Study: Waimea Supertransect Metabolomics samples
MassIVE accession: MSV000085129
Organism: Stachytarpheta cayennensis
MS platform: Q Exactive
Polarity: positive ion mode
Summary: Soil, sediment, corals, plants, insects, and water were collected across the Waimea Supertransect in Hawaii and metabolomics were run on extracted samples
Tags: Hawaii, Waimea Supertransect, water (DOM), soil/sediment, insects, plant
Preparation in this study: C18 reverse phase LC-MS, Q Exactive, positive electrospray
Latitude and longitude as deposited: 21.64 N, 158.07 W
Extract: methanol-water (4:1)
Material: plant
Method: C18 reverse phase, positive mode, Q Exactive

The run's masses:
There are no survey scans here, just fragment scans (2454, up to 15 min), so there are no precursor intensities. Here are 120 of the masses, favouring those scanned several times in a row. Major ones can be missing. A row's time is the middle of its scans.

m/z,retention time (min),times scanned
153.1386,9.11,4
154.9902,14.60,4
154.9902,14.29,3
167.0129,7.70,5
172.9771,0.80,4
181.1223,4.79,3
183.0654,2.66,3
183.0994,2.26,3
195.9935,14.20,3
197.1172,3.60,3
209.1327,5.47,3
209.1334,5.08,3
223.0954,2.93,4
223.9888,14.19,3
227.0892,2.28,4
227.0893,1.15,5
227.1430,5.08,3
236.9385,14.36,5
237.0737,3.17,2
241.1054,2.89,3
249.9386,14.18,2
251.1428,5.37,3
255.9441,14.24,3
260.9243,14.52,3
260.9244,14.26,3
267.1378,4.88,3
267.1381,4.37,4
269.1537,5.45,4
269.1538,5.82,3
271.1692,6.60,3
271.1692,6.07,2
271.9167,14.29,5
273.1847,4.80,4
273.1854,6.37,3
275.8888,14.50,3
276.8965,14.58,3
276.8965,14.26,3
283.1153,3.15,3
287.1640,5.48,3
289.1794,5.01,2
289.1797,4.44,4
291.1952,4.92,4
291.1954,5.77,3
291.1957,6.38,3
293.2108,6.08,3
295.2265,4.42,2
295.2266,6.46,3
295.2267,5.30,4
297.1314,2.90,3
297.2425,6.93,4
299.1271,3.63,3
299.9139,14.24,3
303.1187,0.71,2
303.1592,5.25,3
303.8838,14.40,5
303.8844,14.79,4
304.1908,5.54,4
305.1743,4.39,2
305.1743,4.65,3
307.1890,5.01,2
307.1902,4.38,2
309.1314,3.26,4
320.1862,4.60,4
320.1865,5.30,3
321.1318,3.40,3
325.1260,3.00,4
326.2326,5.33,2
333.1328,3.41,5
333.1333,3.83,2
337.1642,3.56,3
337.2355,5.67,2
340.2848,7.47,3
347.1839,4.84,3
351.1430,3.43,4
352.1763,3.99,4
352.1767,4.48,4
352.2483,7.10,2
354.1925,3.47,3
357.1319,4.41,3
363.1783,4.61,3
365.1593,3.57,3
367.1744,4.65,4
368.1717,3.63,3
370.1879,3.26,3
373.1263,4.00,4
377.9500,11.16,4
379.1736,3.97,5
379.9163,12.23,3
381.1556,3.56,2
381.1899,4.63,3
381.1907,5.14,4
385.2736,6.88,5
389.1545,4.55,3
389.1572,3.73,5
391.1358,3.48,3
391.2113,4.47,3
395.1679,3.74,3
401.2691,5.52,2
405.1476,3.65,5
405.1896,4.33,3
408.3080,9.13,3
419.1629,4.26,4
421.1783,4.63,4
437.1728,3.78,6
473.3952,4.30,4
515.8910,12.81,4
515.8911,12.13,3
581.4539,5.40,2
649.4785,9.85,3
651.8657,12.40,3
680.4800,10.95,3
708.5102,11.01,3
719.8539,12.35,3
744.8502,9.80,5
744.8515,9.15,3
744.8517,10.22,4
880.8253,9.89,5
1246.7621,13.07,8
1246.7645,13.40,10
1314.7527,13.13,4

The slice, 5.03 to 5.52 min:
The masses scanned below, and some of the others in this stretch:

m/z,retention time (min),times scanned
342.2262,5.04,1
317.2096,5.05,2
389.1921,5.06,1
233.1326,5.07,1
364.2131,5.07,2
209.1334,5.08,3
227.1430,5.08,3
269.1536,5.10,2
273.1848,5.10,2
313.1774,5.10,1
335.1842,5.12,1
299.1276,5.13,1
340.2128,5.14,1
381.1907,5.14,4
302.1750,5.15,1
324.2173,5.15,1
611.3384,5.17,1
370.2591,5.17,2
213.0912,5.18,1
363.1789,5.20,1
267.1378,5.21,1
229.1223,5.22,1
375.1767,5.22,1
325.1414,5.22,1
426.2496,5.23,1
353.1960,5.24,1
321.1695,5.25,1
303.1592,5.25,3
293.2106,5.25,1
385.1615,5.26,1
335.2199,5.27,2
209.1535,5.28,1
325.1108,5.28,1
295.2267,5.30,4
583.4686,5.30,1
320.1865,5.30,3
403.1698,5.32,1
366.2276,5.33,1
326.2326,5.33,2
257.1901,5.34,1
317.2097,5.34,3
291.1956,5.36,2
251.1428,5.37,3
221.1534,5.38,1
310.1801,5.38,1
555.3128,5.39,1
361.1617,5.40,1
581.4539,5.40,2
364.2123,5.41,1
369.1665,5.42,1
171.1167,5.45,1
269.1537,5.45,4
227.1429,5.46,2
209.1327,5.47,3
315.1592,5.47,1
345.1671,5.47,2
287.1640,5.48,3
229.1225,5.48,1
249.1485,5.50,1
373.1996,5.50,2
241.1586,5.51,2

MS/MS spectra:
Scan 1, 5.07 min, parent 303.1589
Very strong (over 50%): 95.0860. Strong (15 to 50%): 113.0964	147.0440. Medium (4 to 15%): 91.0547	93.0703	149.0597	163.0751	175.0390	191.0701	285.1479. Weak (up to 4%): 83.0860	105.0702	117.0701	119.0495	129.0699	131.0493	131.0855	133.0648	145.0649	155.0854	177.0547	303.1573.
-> Ion formula C18H23O4+; adduct and structure open.
Peaks: 303.1573 = precursor; 285.1479 = C18H21O3+ (loss of H2O); 191.0701 = C11H11O3+ (loss of C7H12O); 175.0390 = C10H7O3+ (loss of C8H16O); 163.0751 = C10H11O2+ (loss of C8H12O2); 149.0597 = C9H9O2+ (loss of C9H14O2); 147.0440 = C9H7O2+ (loss of C9H16O2); 113.0964 = C7H13O+ (loss of C11H10O3); 95.0860 = C7H11+; 93.0703 = C7H9+; 91.0547 = C7H7+

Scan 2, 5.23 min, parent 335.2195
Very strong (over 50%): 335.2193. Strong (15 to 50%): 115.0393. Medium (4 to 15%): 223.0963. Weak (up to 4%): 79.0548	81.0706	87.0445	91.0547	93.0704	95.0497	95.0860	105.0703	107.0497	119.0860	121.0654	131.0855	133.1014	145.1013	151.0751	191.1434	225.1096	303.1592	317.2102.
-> Tentative composition C18H32NaO4+.
Peaks: 335.2193 = precursor; 317.2102 = C18H30NaO3+ (loss of H2O); 225.1096 = C10H18NaO4+ (loss of C8H14); 191.1434 = C13H19O+; 151.0751 = C9H11O2+; 145.1013 = C11H13+; 133.1014 = C10H13+; 131.0855 = C10H11+; 121.0654 = C8H9O+; 119.0860 = C9H11+; 115.0393 = C5H7O3+; 107.0497 = C7H7O+; 105.0703 = C8H9+; 95.0860 = C7H11+; 95.0497 = C6H7O+; 93.0704 = C7H9+; 91.0547 = C7H7+; 87.0445 = C4H7O2+; 81.0706 = C6H9+; 79.0548 = C6H7+

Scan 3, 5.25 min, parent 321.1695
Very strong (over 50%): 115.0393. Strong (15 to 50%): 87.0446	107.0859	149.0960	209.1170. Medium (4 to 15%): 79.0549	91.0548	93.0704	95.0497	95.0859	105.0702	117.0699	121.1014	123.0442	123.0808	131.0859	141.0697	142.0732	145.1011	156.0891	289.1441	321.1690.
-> Tentative composition C18H25O5+.
Peaks: 321.1690 = precursor; 289.1441 = C17H21O4+ (loss of CH4O); 209.1170 = C12H17O3+ (loss of C6H8O2); 149.0960 = C10H13O+ (loss of C8H12O4); 145.1011 = C11H13+ (loss of C7H12O5); 141.0697 = C11H9+ (loss of C7H16O5); 131.0859 = C10H11+ (loss of C8H14O5); 123.0808 = C8H11O+ (loss of C10H14O4); 123.0442 = C7H7O2+ (loss of C11H18O3); 121.1014 = C9H13+; 117.0699 = C9H9+; 115.0393 = C5H7O3+; 107.0859 = C8H11+; 105.0702 = C8H9+; 95.0859 = C7H11+; 95.0497 = C6H7O+; 93.0704 = C7H9+; 91.0548 = C7H7+; 87.0446 = C4H7O2+; 79.0549 = C6H7+

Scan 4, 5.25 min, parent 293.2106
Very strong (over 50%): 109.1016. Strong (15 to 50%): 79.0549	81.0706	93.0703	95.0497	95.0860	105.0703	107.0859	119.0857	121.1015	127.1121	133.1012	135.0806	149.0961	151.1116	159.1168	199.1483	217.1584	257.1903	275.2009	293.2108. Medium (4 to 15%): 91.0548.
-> Ion formula C18H29O3+; adduct and structure open.
Peaks: 293.2108 = precursor; 275.2009 = C18H27O2+ (loss of H2O); 257.1903 = C18H25O+ (loss of 2 H2O); 217.1584 = C15H21O+ (loss of C3H8O2); 199.1483 = C15H19+; 159.1168 = C12H15+ (loss of C6H14O3); 151.1116 = C10H15O+ (loss of C8H14O2); 149.0961 = C10H13O+ (loss of C8H16O2); 135.0806 = C9H11O+ (loss of C9H18O2); 133.1012 = C10H13+ (loss of C8H16O3); 127.1121 = C8H15O+ (loss of C10H14O2); 121.1015 = C9H13+ (loss of C9H16O3); 119.0857 = C9H11+ (loss of C9H18O3); 109.1016 = C8H13+ (loss of C10H16O3); 107.0859 = C8H11+ (loss of C10H18O3); 105.0703 = C8H9+ (loss of C10H20O3); 95.0860 = C7H11+ (loss of C11H18O3); 95.0497 = C6H7O+ (loss of C12H22O2); 93.0703 = C7H9+; 91.0548 = C7H7+; 81.0706 = C6H9+; 79.0549 = C6H7+

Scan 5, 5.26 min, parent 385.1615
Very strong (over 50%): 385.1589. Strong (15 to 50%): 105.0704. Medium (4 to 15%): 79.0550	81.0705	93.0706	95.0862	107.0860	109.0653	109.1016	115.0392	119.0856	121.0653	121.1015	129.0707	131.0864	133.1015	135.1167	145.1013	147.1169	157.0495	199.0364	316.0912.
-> Fragments with one fitting formula: 147.1169 C11H15+, 145.1013 C11H13+, 135.1167 C10H15+, 133.1015 C10H13+, 131.0864 C10H11+, 129.0707 C10H9+, 121.1015 C9H13+, 121.0653 C8H9O+, 119.0856 C9H11+, 115.0392 C5H7O3+, 109.1016 C8H13+, 109.0653 C7H9O+, 107.0860 C8H11+, 105.0704 C8H9+, 95.0862 C7H11+, 93.0706 C7H9+, 81.0705 C6H9+, 79.0550 C6H7+. Tentative formulas, best first: C15H30O9P+, score 0.23; C17H25N2O8+, score 0.09. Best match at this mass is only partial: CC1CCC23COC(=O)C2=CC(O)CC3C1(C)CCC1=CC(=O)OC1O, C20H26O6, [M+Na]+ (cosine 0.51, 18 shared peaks).

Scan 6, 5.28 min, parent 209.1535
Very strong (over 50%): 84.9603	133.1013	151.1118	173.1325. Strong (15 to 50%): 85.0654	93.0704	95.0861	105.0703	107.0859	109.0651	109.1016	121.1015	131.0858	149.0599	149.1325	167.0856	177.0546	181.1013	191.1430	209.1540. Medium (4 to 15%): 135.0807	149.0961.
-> Ion formula C13H21O2+; adduct and structure open.
Peaks: 209.1540 = precursor; 191.1430 = C13H19O+ (loss of H2O); 173.1325 = C13H17+ (loss of 2 H2O); 151.1118 = C10H15O+ (loss of C3H6O); 149.1325 = C11H17+ (loss of C2H4O2); 149.0961 = C10H13O+ (loss of C3H8O); 135.0807 = C9H11O+ (loss of C4H10O); 133.1013 = C10H13+ (loss of C3H8O2); 131.0858 = C10H11+; 121.1015 = C9H13+ (loss of C4H8O2); 109.1016 = C8H13+ (loss of C5H8O2); 109.0651 = C7H9O+ (loss of C6H12O); 107.0859 = C8H11+ (loss of C5H10O2); 105.0703 = C8H9+ (loss of C5H12O2); 95.0861 = C7H11+ (loss of C6H10O2); 93.0704 = C7H9+ (loss of C6H12O2); 85.0654 = C5H9O+ (loss of C8H12O)

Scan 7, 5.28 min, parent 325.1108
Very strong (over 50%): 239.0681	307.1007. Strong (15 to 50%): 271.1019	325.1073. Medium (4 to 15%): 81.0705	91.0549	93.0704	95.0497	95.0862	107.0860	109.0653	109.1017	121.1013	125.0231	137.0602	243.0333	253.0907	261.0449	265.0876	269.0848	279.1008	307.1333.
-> Precursor loses H2O to 307.1007. Fragments with one fitting formula: 121.1013 C9H13+, 109.1017 C8H13+, 109.0653 C7H9O+, 107.0860 C8H11+, 95.0862 C7H11+, 95.0497 C6H7O+, 93.0704 C7H9+, 91.0549 C7H7+, 81.0705 C6H9+.

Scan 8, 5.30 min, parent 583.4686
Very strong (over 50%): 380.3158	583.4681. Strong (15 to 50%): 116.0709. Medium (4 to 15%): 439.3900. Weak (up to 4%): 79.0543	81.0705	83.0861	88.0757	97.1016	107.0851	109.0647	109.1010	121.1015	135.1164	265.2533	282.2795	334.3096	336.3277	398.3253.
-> Fragments with one fitting formula: 116.0709 C5H10NO2+, 97.1016 C7H13+, 83.0861 C6H11+, 81.0705 C6H9+. Tentative formulas, best first: C33H63N2O6+, score 0.49.

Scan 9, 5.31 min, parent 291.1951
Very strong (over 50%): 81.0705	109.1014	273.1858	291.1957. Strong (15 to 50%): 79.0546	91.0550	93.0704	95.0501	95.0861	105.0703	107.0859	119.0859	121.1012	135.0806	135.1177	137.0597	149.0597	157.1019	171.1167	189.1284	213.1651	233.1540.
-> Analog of 8-[3-oxo-2-[(E)-pent-2-enyl]cyclopenten-1-yl]octanoic acid (CCC=CCC1=C(CCCCCCCC(=O)O)CCC1=O); mass difference -2.0157, -H2. Likely C18H26O3, observed as [M+H]+. The formula is firmer than the structure.
Peaks: 291.1957 = precursor; 273.1858 = C18H25O2+ (loss of H2O); 233.1540 = C15H21O2+ (loss of C3H6O); 189.1284 = C13H17O+ (loss of C5H10O2); 171.1167 = C13H15+ (loss of C5H12O3); 157.1019 = C12H13+ (loss of C6H14O3); 135.1177 = C10H15+ (loss of C8H12O3); 135.0806 = C9H11O+ (loss of C9H16O2); 121.1012 = C9H13+ (loss of C9H14O3); 119.0859 = C9H11+ (loss of C9H16O3); 109.1014 = C8H13+ (loss of C10H14O3); 107.0859 = C8H11+ (loss of C10H16O3); 105.0703 = C8H9+ (loss of C10H18O3); 95.0861 = C7H11+ (loss of C11H16O3); 95.0501 = C6H7O+ (loss of C12H20O2); 93.0704 = C7H9+ (loss of C11H18O3); 91.0550 = C7H7+; 81.0705 = C6H9+; 79.0546 = C6H7+

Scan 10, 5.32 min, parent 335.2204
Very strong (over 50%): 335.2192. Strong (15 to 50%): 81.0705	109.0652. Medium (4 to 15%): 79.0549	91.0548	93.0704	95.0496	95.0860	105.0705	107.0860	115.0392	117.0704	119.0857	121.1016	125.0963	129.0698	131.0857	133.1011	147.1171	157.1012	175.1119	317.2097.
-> C20H30O4, [M+H]+: 7-hydroxy-1,4a-dimethyl-9-oxo-7-propan-2-yl-2,3,4,4b,5,6,10,10a-octahydrophenanthrene-1-carboxylic acid or an isomer (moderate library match). CC(C)C1(O)C=C2C(=O)CC3C(C)(C(=O)O)CCCC3(C)C2CC1.
Peaks: 335.2192 = precursor; 157.1012 = C12H13+ (loss of C8H18O4); 147.1171 = C11H15+ (loss of C9H16O4); 133.1011 = C10H13+; 131.0857 = C10H11+; 129.0698 = C10H9+; 121.1016 = C9H13+; 119.0857 = C9H11+; 117.0704 = C9H9+; 109.0652 = C7H9O+; 107.0860 = C8H11+; 105.0705 = C8H9+; 95.0860 = C7H11+; 95.0496 = C6H7O+; 93.0704 = C7H9+; 91.0548 = C7H7+; 81.0705 = C6H9+; 79.0549 = C6H7+

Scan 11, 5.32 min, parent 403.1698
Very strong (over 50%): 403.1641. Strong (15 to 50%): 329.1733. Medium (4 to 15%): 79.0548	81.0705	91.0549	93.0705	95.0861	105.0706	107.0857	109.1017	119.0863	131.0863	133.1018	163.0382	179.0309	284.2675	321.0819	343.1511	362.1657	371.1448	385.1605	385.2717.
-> Precursor loses H2O to 385.1605, CH4O to 371.1448. Fragments with one fitting formula: 133.1018 C10H13+, 131.0863 C10H11+, 119.0863 C9H11+, 109.1017 C8H13+, 107.0857 C8H11+, 105.0706 C8H9+, 95.0861 C7H11+, 93.0705 C7H9+, 91.0549 C7H7+, 81.0705 C6H9+, 79.0548 C6H7+. Often a marker: 91.0549 (benzyl or tropylium); isomers are possible.

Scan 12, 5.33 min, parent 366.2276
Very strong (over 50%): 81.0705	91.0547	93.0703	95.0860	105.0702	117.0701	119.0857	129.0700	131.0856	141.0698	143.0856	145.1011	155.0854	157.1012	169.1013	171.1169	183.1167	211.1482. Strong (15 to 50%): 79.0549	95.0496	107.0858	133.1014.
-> C20H32NO5+; most likely C20H28O5 as [M+NH4]+. No structure assigned.
Peaks: 183.1167 = C14H15+; 171.1169 = C13H15+ (loss of C7H17NO5); 169.1013 = C13H13+; 157.1012 = C12H13+; 155.0854 = C12H11+; 145.1011 = C11H13+; 143.0856 = C11H11+; 141.0698 = C11H9+; 133.1014 = C10H13+; 131.0856 = C10H11+; 129.0700 = C10H9+; 119.0857 = C9H11+; 117.0701 = C9H9+; 107.0858 = C8H11+; 105.0702 = C8H9+; 95.0860 = C7H11+; 95.0496 = C6H7O+; 93.0703 = C7H9+; 91.0547 = C7H7+; 81.0705 = C6H9+; 79.0549 = C6H7+

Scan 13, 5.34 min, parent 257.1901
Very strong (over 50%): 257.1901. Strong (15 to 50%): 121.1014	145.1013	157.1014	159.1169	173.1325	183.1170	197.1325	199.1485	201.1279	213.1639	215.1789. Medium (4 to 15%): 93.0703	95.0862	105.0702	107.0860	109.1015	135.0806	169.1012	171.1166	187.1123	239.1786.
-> Ion formula C18H25O+; adduct and structure open. Likely class: Prenol lipids.
Peaks: 257.1901 = precursor; 213.1639 = C16H21+ (loss of C2H4O); 201.1279 = C14H17O+ (loss of C4H8); 199.1485 = C15H19+ (loss of C3H6O); 197.1325 = C15H17+ (loss of C3H8O); 187.1123 = C13H15O+ (loss of C5H10); 183.1170 = C14H15+ (loss of C4H10O); 173.1325 = C13H17+ (loss of C5H8O); 171.1166 = C13H15+ (loss of C5H10O); 169.1012 = C13H13+ (loss of C5H12O); 159.1169 = C12H15+ (loss of C6H10O); 157.1014 = C12H13+ (loss of C6H12O); 145.1013 = C11H13+ (loss of C7H12O); 135.0806 = C9H11O+ (loss of C9H14); 121.1014 = C9H13+ (loss of C9H12O); 109.1015 = C8H13+ (loss of C10H12O); 107.0860 = C8H11+ (loss of C10H14O); 105.0702 = C8H9+ (loss of C10H16O); 95.0862 = C7H11+ (loss of C11H14O); 93.0703 = C7H9+ (loss of C11H16O)

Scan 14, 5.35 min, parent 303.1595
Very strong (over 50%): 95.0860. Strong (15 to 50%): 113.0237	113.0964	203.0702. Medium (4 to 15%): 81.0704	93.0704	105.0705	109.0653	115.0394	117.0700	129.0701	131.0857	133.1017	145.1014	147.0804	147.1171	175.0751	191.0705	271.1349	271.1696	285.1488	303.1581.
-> Ion formula C18H23O4+; adduct and structure open.
Peaks: 303.1581 = precursor; 285.1488 = C18H21O3+ (loss of H2O); 203.0702 = C12H11O3+ (loss of C6H12O); 191.0705 = C11H11O3+ (loss of C7H12O); 175.0751 = C11H11O2+ (loss of C7H12O2); 147.1171 = C11H15+ (loss of C7H8O4); 147.0804 = C10H11O+ (loss of C8H12O3); 145.1014 = C11H13+ (loss of C7H10O4); 133.1017 = C10H13+ (loss of C8H10O4); 131.0857 = C10H11+ (loss of C8H12O4); 129.0701 = C10H9+ (loss of C8H14O4); 117.0700 = C9H9+ (loss of C9H14O4); 115.0394 = C5H7O3+ (loss of C13H16O); 113.0964 = C7H13O+ (loss of C11H10O3); 113.0237 = C5H5O3+ (loss of C13H18O); 109.0653 = C7H9O+ (loss of C11H14O3); 105.0705 = C8H9+ (loss of C10H14O4); 95.0860 = C7H11+; 93.0704 = C7H9+; 81.0704 = C6H9+

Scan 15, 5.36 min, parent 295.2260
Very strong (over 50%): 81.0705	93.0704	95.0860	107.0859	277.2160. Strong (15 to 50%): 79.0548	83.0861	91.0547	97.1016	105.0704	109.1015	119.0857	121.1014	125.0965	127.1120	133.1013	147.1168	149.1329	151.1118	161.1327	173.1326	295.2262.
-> A weak lead: FA 18:3;O, C18H30O3, [M+H]+.
Peaks: 295.2262 = precursor; 277.2160 = C18H29O2+ (loss of H2O); 161.1327 = C12H17+ (loss of C6H14O3); 151.1118 = C10H15O+ (loss of C8H16O2); 149.1329 = C11H17+ (loss of C7H14O3); 147.1168 = C11H15+ (loss of C7H16O3); 133.1013 = C10H13+ (loss of C8H18O3); 127.1120 = C8H15O+ (loss of C10H16O2); 125.0965 = C8H13O+ (loss of C10H18O2); 121.1014 = C9H13+ (loss of C9H18O3); 119.0857 = C9H11+ (loss of C9H20O3); 109.1015 = C8H13+ (loss of C10H18O3); 107.0859 = C8H11+ (loss of C10H20O3); 105.0704 = C8H9+ (loss of C10H22O3); 97.1016 = C7H13+ (loss of C11H18O3); 95.0860 = C7H11+; 93.0704 = C7H9+; 91.0547 = C7H7+; 83.0861 = C6H11+; 81.0705 = C6H9+; 79.0548 = C6H7+

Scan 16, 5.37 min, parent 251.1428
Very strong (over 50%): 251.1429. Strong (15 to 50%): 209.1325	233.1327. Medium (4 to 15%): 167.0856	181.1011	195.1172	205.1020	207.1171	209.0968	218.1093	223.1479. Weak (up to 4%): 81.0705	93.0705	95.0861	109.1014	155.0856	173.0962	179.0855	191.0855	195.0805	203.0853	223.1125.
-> Ion formula C18H19O+; adduct and structure open.
Peaks: 251.1429 = precursor; 233.1327 = C18H17+ (loss of H2O); 223.1479 = C17H19+ (loss of CO); 223.1125 = C16H15O+ (loss of C2H4); 218.1093 = C17H14+•; 209.1325 = C16H17+ (loss of C2H2O); 209.0968 = C15H13O+ (loss of C3H6); 207.1171 = C16H15+ (loss of C2H4O); 205.1020 = C16H13+ (loss of C2H6O); 203.0853 = C16H11+; 195.1172 = C15H15+ (loss of C3H4O); 195.0805 = C14H11O+ (loss of C4H8); 191.0855 = C15H11+ (loss of C3H8O); 181.1011 = C14H13+ (loss of C4H6O); 179.0855 = C14H11+ (loss of C4H8O); 173.0962 = C12H13O+ (loss of C6H6); 167.0856 = C13H11+ (loss of C5H8O); 155.0856 = C12H11+ (loss of C6H8O); 109.1014 = C8H13+ (loss of C10H6O); 95.0861 = C7H11+ (loss of C11H8O); 93.0705 = C7H9+ (loss of C11H10O); 81.0705 = C6H9+ (loss of C12H10O)

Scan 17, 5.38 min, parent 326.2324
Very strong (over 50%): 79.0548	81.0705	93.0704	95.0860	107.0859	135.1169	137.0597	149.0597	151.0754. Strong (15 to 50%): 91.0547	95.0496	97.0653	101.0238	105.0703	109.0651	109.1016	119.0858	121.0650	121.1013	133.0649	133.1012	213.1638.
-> Ion formula C18H32NO4+; adduct and structure open.
Peaks: 213.1638 = C16H21+; 151.0754 = C9H11O2+ (loss of C9H21NO2); 149.0597 = C9H9O2+; 137.0597 = C8H9O2+ (loss of C10H23NO2); 135.1169 = C10H15+ (loss of C8H17NO4); 133.1012 = C10H13+ (loss of C8H19NO4); 133.0649 = C9H9O+; 121.1013 = C9H13+; 121.0650 = C8H9O+; 119.0858 = C9H11+; 109.1016 = C8H13+; 109.0651 = C7H9O+; 107.0859 = C8H11+; 105.0703 = C8H9+; 101.0238 = C4H5O3+; 97.0653 = C6H9O+; 95.0860 = C7H11+; 95.0496 = C6H7O+; 93.0704 = C7H9+; 91.0547 = C7H7+; 81.0705 = C6H9+; 79.0548 = C6H7+

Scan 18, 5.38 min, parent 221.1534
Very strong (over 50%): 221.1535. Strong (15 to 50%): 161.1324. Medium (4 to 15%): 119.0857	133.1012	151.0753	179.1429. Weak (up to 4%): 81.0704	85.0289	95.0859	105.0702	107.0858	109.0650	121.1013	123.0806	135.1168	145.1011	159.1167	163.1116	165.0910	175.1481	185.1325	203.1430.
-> Ion formula C14H21O2+; adduct and structure open.
Peaks: 221.1535 = precursor; 203.1430 = C14H19O+ (loss of H2O); 185.1325 = C14H17+ (loss of 2 H2O); 179.1429 = C12H19O+ (loss of C2H2O); 175.1481 = C13H19+ (loss of CH2O2); 165.0910 = C10H13O2+ (loss of C4H8); 163.1116 = C11H15O+ (loss of C3H6O); 161.1324 = C12H17+ (loss of C2H4O2); 151.0753 = C9H11O2+ (loss of C5H10); 145.1011 = C11H13+ (loss of C3H8O2); 135.1168 = C10H15+ (loss of C4H6O2); 133.1012 = C10H13+ (loss of C4H8O2); 123.0806 = C8H11O+ (loss of C6H10O); 121.1013 = C9H13+ (loss of C5H8O2); 119.0857 = C9H11+ (loss of C5H10O2); 109.0650 = C7H9O+ (loss of C7H12O); 105.0702 = C8H9+ (loss of C6H12O2); 95.0859 = C7H11+ (loss of C7H10O2); 85.0289 = C4H5O2+ (loss of C10H16)

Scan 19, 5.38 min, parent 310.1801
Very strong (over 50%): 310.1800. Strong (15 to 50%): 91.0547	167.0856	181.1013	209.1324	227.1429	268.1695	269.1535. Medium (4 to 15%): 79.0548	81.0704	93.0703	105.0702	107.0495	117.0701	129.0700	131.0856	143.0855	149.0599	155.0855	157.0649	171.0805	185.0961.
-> Tentative composition C20H24NO2+.
Peaks: 310.1800 = precursor; 269.1535 = C18H21O2+ (loss of C2H3N); 268.1695 = C18H22NO+ (loss of C2H2O); 227.1429 = C16H19O+ (loss of C4H5NO); 209.1324 = C16H17+ (loss of C4H7NO2); 185.0961 = C13H13O+ (loss of C7H11NO); 181.1013 = C14H13+ (loss of C6H11NO2); 171.0805 = C12H11O+ (loss of C8H13NO); 167.0856 = C13H11+ (loss of C7H13NO2); 157.0649 = C11H9O+ (loss of C9H15NO); 155.0855 = C12H11+ (loss of C8H13NO2); 149.0599 = C9H9O2+ (loss of C11H15N); 143.0855 = C11H11+ (loss of C9H13NO2); 131.0856 = C10H11+ (loss of C10H13NO2); 129.0700 = C10H9+ (loss of C10H15NO2); 117.0701 = C9H9+ (loss of C11H15NO2); 107.0495 = C7H7O+; 105.0702 = C8H9+; 93.0703 = C7H9+; 91.0547 = C7H7+; 81.0704 = C6H9+; 79.0548 = C6H7+

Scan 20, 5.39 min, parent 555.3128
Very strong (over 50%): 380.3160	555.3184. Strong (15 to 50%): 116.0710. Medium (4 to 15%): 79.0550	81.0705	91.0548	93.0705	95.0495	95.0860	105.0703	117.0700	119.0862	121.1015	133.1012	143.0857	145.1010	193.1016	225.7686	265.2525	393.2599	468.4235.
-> Precursor loses C6H10O5 to 393.2599. Fragments with one fitting formula: 145.1010 C11H13+, 143.0857 C11H11+, 133.1012 C10H13+, 121.1015 C9H13+, 119.0862 C9H11+, 117.0700 C9H9+, 116.0710 C5H10NO2+, 105.0703 C8H9+, 95.0860 C7H11+, 95.0495 C6H7O+, 93.0705 C7H9+, 91.0548 C7H7+, 81.0705 C6H9+, 79.0550 C6H7+. Tentative formulas, best first: C24H47N2O12+, score 0.21.

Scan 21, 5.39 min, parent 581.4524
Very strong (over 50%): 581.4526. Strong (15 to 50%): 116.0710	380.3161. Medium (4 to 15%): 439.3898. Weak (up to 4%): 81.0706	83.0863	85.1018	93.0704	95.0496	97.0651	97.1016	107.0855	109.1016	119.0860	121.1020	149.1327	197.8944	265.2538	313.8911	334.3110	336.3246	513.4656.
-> Tentative formulas, best first: C33H61N2O6+, score 0.58. If C33H61N2O6+: fragments: 439.3898 C26H51N2O3+, 380.3161 C23H42NO3+, 121.1020 C9H13+, 116.0710 C5H10NO2+, 97.1016 C7H13+, 83.0863 C6H11+, 81.0706 C6H9+.

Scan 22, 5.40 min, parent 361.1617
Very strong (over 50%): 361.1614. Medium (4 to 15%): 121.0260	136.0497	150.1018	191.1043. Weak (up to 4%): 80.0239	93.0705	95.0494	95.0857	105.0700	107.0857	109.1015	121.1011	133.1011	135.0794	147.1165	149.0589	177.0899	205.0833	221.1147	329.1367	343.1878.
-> Tentative composition C18H26NaO6+.
Peaks: 361.1614 = precursor; 329.1367 = C17H22NaO5+ (loss of CH4O); 221.1147 = C11H18NaO3+ (loss of C7H8O3); 205.0833 = C10H14NaO3+ (loss of C8H12O3); 191.1043 = C10H16NaO2+ (loss of C8H10O4); 177.0899 = C9H14NaO2+ (loss of C9H12O4); 147.1165 = C11H15+; 133.1011 = C10H13+; 121.1011 = C9H13+; 121.0260 = C5H6NaO2+; 109.1015 = C8H13+; 107.0857 = C8H11+; 105.0700 = C8H9+; 95.0857 = C7H11+; 95.0494 = C6H7O+; 93.0705 = C7H9+

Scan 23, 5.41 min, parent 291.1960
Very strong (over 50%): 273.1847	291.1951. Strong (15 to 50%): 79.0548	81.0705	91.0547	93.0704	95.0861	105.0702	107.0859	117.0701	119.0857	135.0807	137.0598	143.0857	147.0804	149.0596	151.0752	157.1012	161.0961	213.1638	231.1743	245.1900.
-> Level 3: related to the [M+H-H2O]+ ion of 12,15-dihydroxy-7-methyl-8-oxabicyclo[11.3.0]hexadeca-2,10-dien-9-one, CC1CCCC=CC2CC(O)CC2C(O)C=CC(=O)O1, with +C2H4 (+28.0313 Da). That gives C18H27O3+. The scaffold is a hypothesis.
Peaks: 291.1951 = precursor; 273.1847 = C18H25O2+ (loss of H2O); 245.1900 = C17H25O+ (loss of CH2O2); 231.1743 = C16H23O+ (loss of C2H4O2); 213.1638 = C16H21+ (loss of C2H6O3); 161.0961 = C11H13O+ (loss of C7H14O2); 157.1012 = C12H13+ (loss of C6H14O3); 151.0752 = C9H11O2+ (loss of C9H16O); 149.0596 = C9H9O2+ (loss of C9H18O); 147.0804 = C10H11O+ (loss of C8H16O2); 143.0857 = C11H11+ (loss of C7H16O3); 135.0807 = C9H11O+ (loss of C9H16O2); 119.0857 = C9H11+ (loss of C9H16O3); 117.0701 = C9H9+ (loss of C9H18O3); 107.0859 = C8H11+ (loss of C10H16O3); 105.0702 = C8H9+ (loss of C10H18O3); 95.0861 = C7H11+ (loss of C11H16O3); 93.0704 = C7H9+ (loss of C11H18O3); 91.0547 = C7H7+; 81.0705 = C6H9+; 79.0548 = C6H7+

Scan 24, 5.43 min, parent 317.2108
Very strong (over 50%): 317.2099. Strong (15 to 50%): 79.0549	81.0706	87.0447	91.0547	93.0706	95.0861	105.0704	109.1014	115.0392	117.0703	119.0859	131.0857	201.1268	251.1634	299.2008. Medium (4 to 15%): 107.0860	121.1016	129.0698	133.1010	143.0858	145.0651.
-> Appears at about the same time as scan 10, and the two masses fit one molecule, C20H30O4, as [M+H]+ there and [M+H-H2O]+ here. Going by this scan only: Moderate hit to 9-hydroxy-1,4a-dimethyl-7-propan-2-yl-2,3,4,9,10,10a-hexahydrophenanthrene-1-carboxylic acid, CC(C)c1ccc2c(c1)C(O)CC1C(C)(C(=O)O)CCCC21C; C20H28O3 as [M+H]+. The formula is firmer than the structure. Could also be 7-ethenyl-1,4a,7-trimethyl-6-oxo-2,3,4,8,8a,9,10,10a-octahydrophenanthrene-1-carboxylic acid (C=CC1(C)CC2CCC3C(C)(C(=O)O)CCCC3(C)C2=CC1=O).
Peaks: 317.2099 = precursor; 145.0651 = C10H9O+ (loss of C10H20O2); 143.0858 = C11H11+ (loss of C9H18O3); 133.1010 = C10H13+ (loss of C10H16O3); 131.0857 = C10H11+ (loss of C10H18O3); 129.0698 = C10H9+ (loss of C10H20O3); 121.1016 = C9H13+ (loss of C11H16O3); 119.0859 = C9H11+ (loss of C11H18O3); 117.0703 = C9H9+; 109.1014 = C8H13+; 107.0860 = C8H11+; 105.0704 = C8H9+; 95.0861 = C7H11+; 93.0706 = C7H9+; 91.0547 = C7H7+; 81.0706 = C6H9+; 79.0549 = C6H7+

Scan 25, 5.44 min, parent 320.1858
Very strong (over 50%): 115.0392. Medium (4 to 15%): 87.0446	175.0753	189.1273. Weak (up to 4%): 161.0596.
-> Ion formula C18H26NO4+; adduct and structure open.
Peaks: 189.1273 = C13H17O+ (loss of C5H9NO3); 175.0753 = C11H11O2+ (loss of C7H15NO2); 115.0392 = C5H7O3+; 87.0446 = C4H7O2+

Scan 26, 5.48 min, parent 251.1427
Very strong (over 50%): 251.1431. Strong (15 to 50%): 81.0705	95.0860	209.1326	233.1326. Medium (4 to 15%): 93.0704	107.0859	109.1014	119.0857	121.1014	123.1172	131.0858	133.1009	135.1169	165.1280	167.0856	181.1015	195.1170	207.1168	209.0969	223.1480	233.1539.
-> Ion formula C18H19O+; adduct and structure open.
Peaks: 251.1431 = precursor; 233.1326 = C18H17+ (loss of H2O); 223.1480 = C17H19+ (loss of CO); 209.1326 = C16H17+ (loss of C2H2O); 209.0969 = C15H13O+ (loss of C3H6); 207.1168 = C16H15+ (loss of C2H4O); 195.1170 = C15H15+ (loss of C3H4O); 181.1015 = C14H13+ (loss of C4H6O); 167.0856 = C13H11+ (loss of C5H8O); 135.1169 = C10H15+ (loss of C8H4O); 133.1009 = C10H13+ (loss of C8H6O); 131.0858 = C10H11+ (loss of C8H8O); 121.1014 = C9H13+ (loss of C9H6O); 119.0857 = C9H11+ (loss of C9H8O); 109.1014 = C8H13+ (loss of C10H6O); 107.0859 = C8H11+ (loss of C10H8O); 95.0860 = C7H11+ (loss of C11H8O); 93.0704 = C7H9+ (loss of C11H10O); 81.0705 = C6H9+ (loss of C12H10O)

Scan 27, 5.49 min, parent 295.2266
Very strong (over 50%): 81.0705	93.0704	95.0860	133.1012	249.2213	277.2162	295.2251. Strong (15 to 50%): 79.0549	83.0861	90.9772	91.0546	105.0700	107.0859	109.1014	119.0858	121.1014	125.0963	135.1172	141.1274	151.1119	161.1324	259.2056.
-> Level 3: C18H30O3 | [M+H]+ | FA 18:3;O or isomer.
Peaks: 295.2251 = precursor; 277.2162 = C18H29O2+ (loss of H2O); 259.2056 = C18H27O+ (loss of 2 H2O); 249.2213 = C17H29O+ (loss of CH2O2); 161.1324 = C12H17+ (loss of C6H14O3); 151.1119 = C10H15O+ (loss of C8H16O2); 135.1172 = C10H15+ (loss of C8H16O3); 133.1012 = C10H13+ (loss of C8H18O3); 125.0963 = C8H13O+ (loss of C10H18O2); 121.1014 = C9H13+ (loss of C9H18O3); 119.0858 = C9H11+ (loss of C9H20O3); 109.1014 = C8H13+ (loss of C10H18O3); 107.0859 = C8H11+ (loss of C10H20O3); 105.0700 = C8H9+ (loss of C10H22O3); 95.0860 = C7H11+; 93.0704 = C7H9+; 91.0546 = C7H7+; 83.0861 = C6H11+; 81.0705 = C6H9+; 79.0549 = C6H7+

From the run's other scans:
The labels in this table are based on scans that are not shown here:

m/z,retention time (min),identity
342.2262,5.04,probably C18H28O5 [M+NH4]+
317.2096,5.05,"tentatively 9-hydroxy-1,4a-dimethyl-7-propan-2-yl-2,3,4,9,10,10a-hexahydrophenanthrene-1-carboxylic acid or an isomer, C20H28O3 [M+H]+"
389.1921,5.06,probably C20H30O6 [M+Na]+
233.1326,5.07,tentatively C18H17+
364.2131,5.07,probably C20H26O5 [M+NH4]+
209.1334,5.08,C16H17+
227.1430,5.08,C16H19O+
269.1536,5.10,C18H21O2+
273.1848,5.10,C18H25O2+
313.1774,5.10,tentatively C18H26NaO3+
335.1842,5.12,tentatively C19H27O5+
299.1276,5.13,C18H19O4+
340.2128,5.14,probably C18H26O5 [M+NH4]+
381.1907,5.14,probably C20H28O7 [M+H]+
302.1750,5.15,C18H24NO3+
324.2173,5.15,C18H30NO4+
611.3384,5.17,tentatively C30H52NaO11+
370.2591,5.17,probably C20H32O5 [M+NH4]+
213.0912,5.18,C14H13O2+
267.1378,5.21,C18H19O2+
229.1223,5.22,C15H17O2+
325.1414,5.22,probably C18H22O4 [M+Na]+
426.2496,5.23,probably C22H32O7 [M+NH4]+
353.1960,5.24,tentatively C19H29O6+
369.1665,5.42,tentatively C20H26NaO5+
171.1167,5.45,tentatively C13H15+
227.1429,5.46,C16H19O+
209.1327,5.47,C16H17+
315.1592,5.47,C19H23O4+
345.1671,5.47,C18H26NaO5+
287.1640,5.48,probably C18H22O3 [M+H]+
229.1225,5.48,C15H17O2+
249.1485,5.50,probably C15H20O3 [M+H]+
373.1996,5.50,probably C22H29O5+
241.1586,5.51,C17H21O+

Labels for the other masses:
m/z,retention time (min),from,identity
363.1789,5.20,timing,probably [M+H-H2O]+ of the molecule that gives 381.1907 (C20H28O7)
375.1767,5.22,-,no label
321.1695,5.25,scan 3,tentatively C18H25O5+
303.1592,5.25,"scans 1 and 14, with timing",probably [M+H]+ of the molecule that gives 325.1414 (C18H22O4)
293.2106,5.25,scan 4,C18H29O3+
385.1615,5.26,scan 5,no label
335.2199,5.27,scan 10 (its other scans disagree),"tentatively 7-hydroxy-1,4a-dimethyl-9-oxo-7-propan-2-yl-2,3,4,4b,5,6,10,10a-octahydrophenanthrene-1-carboxylic acid or an isomer, C20H30O4 [M+H]+"
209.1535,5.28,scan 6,C13H21O2+
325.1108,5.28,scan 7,no label
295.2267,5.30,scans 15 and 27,"tentatively FA 18:3;O, C18H30O3 [M+H]+"
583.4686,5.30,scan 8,no label
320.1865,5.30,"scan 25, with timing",probably [M+NH4]+ of the molecule that gives 325.1414 (C18H22O4)
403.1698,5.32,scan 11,no label
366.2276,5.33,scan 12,probably C20H28O5 [M+NH4]+
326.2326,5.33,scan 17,C18H32NO4+
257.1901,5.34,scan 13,C18H25O+
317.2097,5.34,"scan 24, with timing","tentatively 9-hydroxy-1,4a-dimethyl-7-propan-2-yl-2,3,4,9,10,10a-hexahydrophenanthrene-1-carboxylic acid or an isomer, C20H28O3 [M+H]+, though it may just be [M+Na]+ of the molecule that gives 295.2267 (tentatively FA 18:3;O)"
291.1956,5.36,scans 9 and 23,probably C18H26O3 [M+H]+
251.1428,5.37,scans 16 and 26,C18H19O+
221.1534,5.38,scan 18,C14H21O2+
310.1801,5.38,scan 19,tentatively C20H24NO2+
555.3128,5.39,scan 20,no label
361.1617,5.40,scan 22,tentatively C18H26NaO6+
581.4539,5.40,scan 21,no label
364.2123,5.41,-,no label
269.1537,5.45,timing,probably [M+H-H2O]+ of the molecule that gives 287.1640 (C18H22O3)

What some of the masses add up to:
- At 5.14 min, 2 masses probably come from one molecule, C20H28O7: 381.1907 [M+H]+ and 363.1789 [M+H-H2O]+.
- At 5.22 min, 3 masses probably come from one molecule, C18H22O4: 325.1414 [M+Na]+, 303.1592 [M+H]+ and 320.1865 [M+NH4]+.
- At 5.48 min, 2 masses probably come from one molecule, C18H22O3: 287.1640 [M+H]+ and 269.1537 [M+H-H2O]+.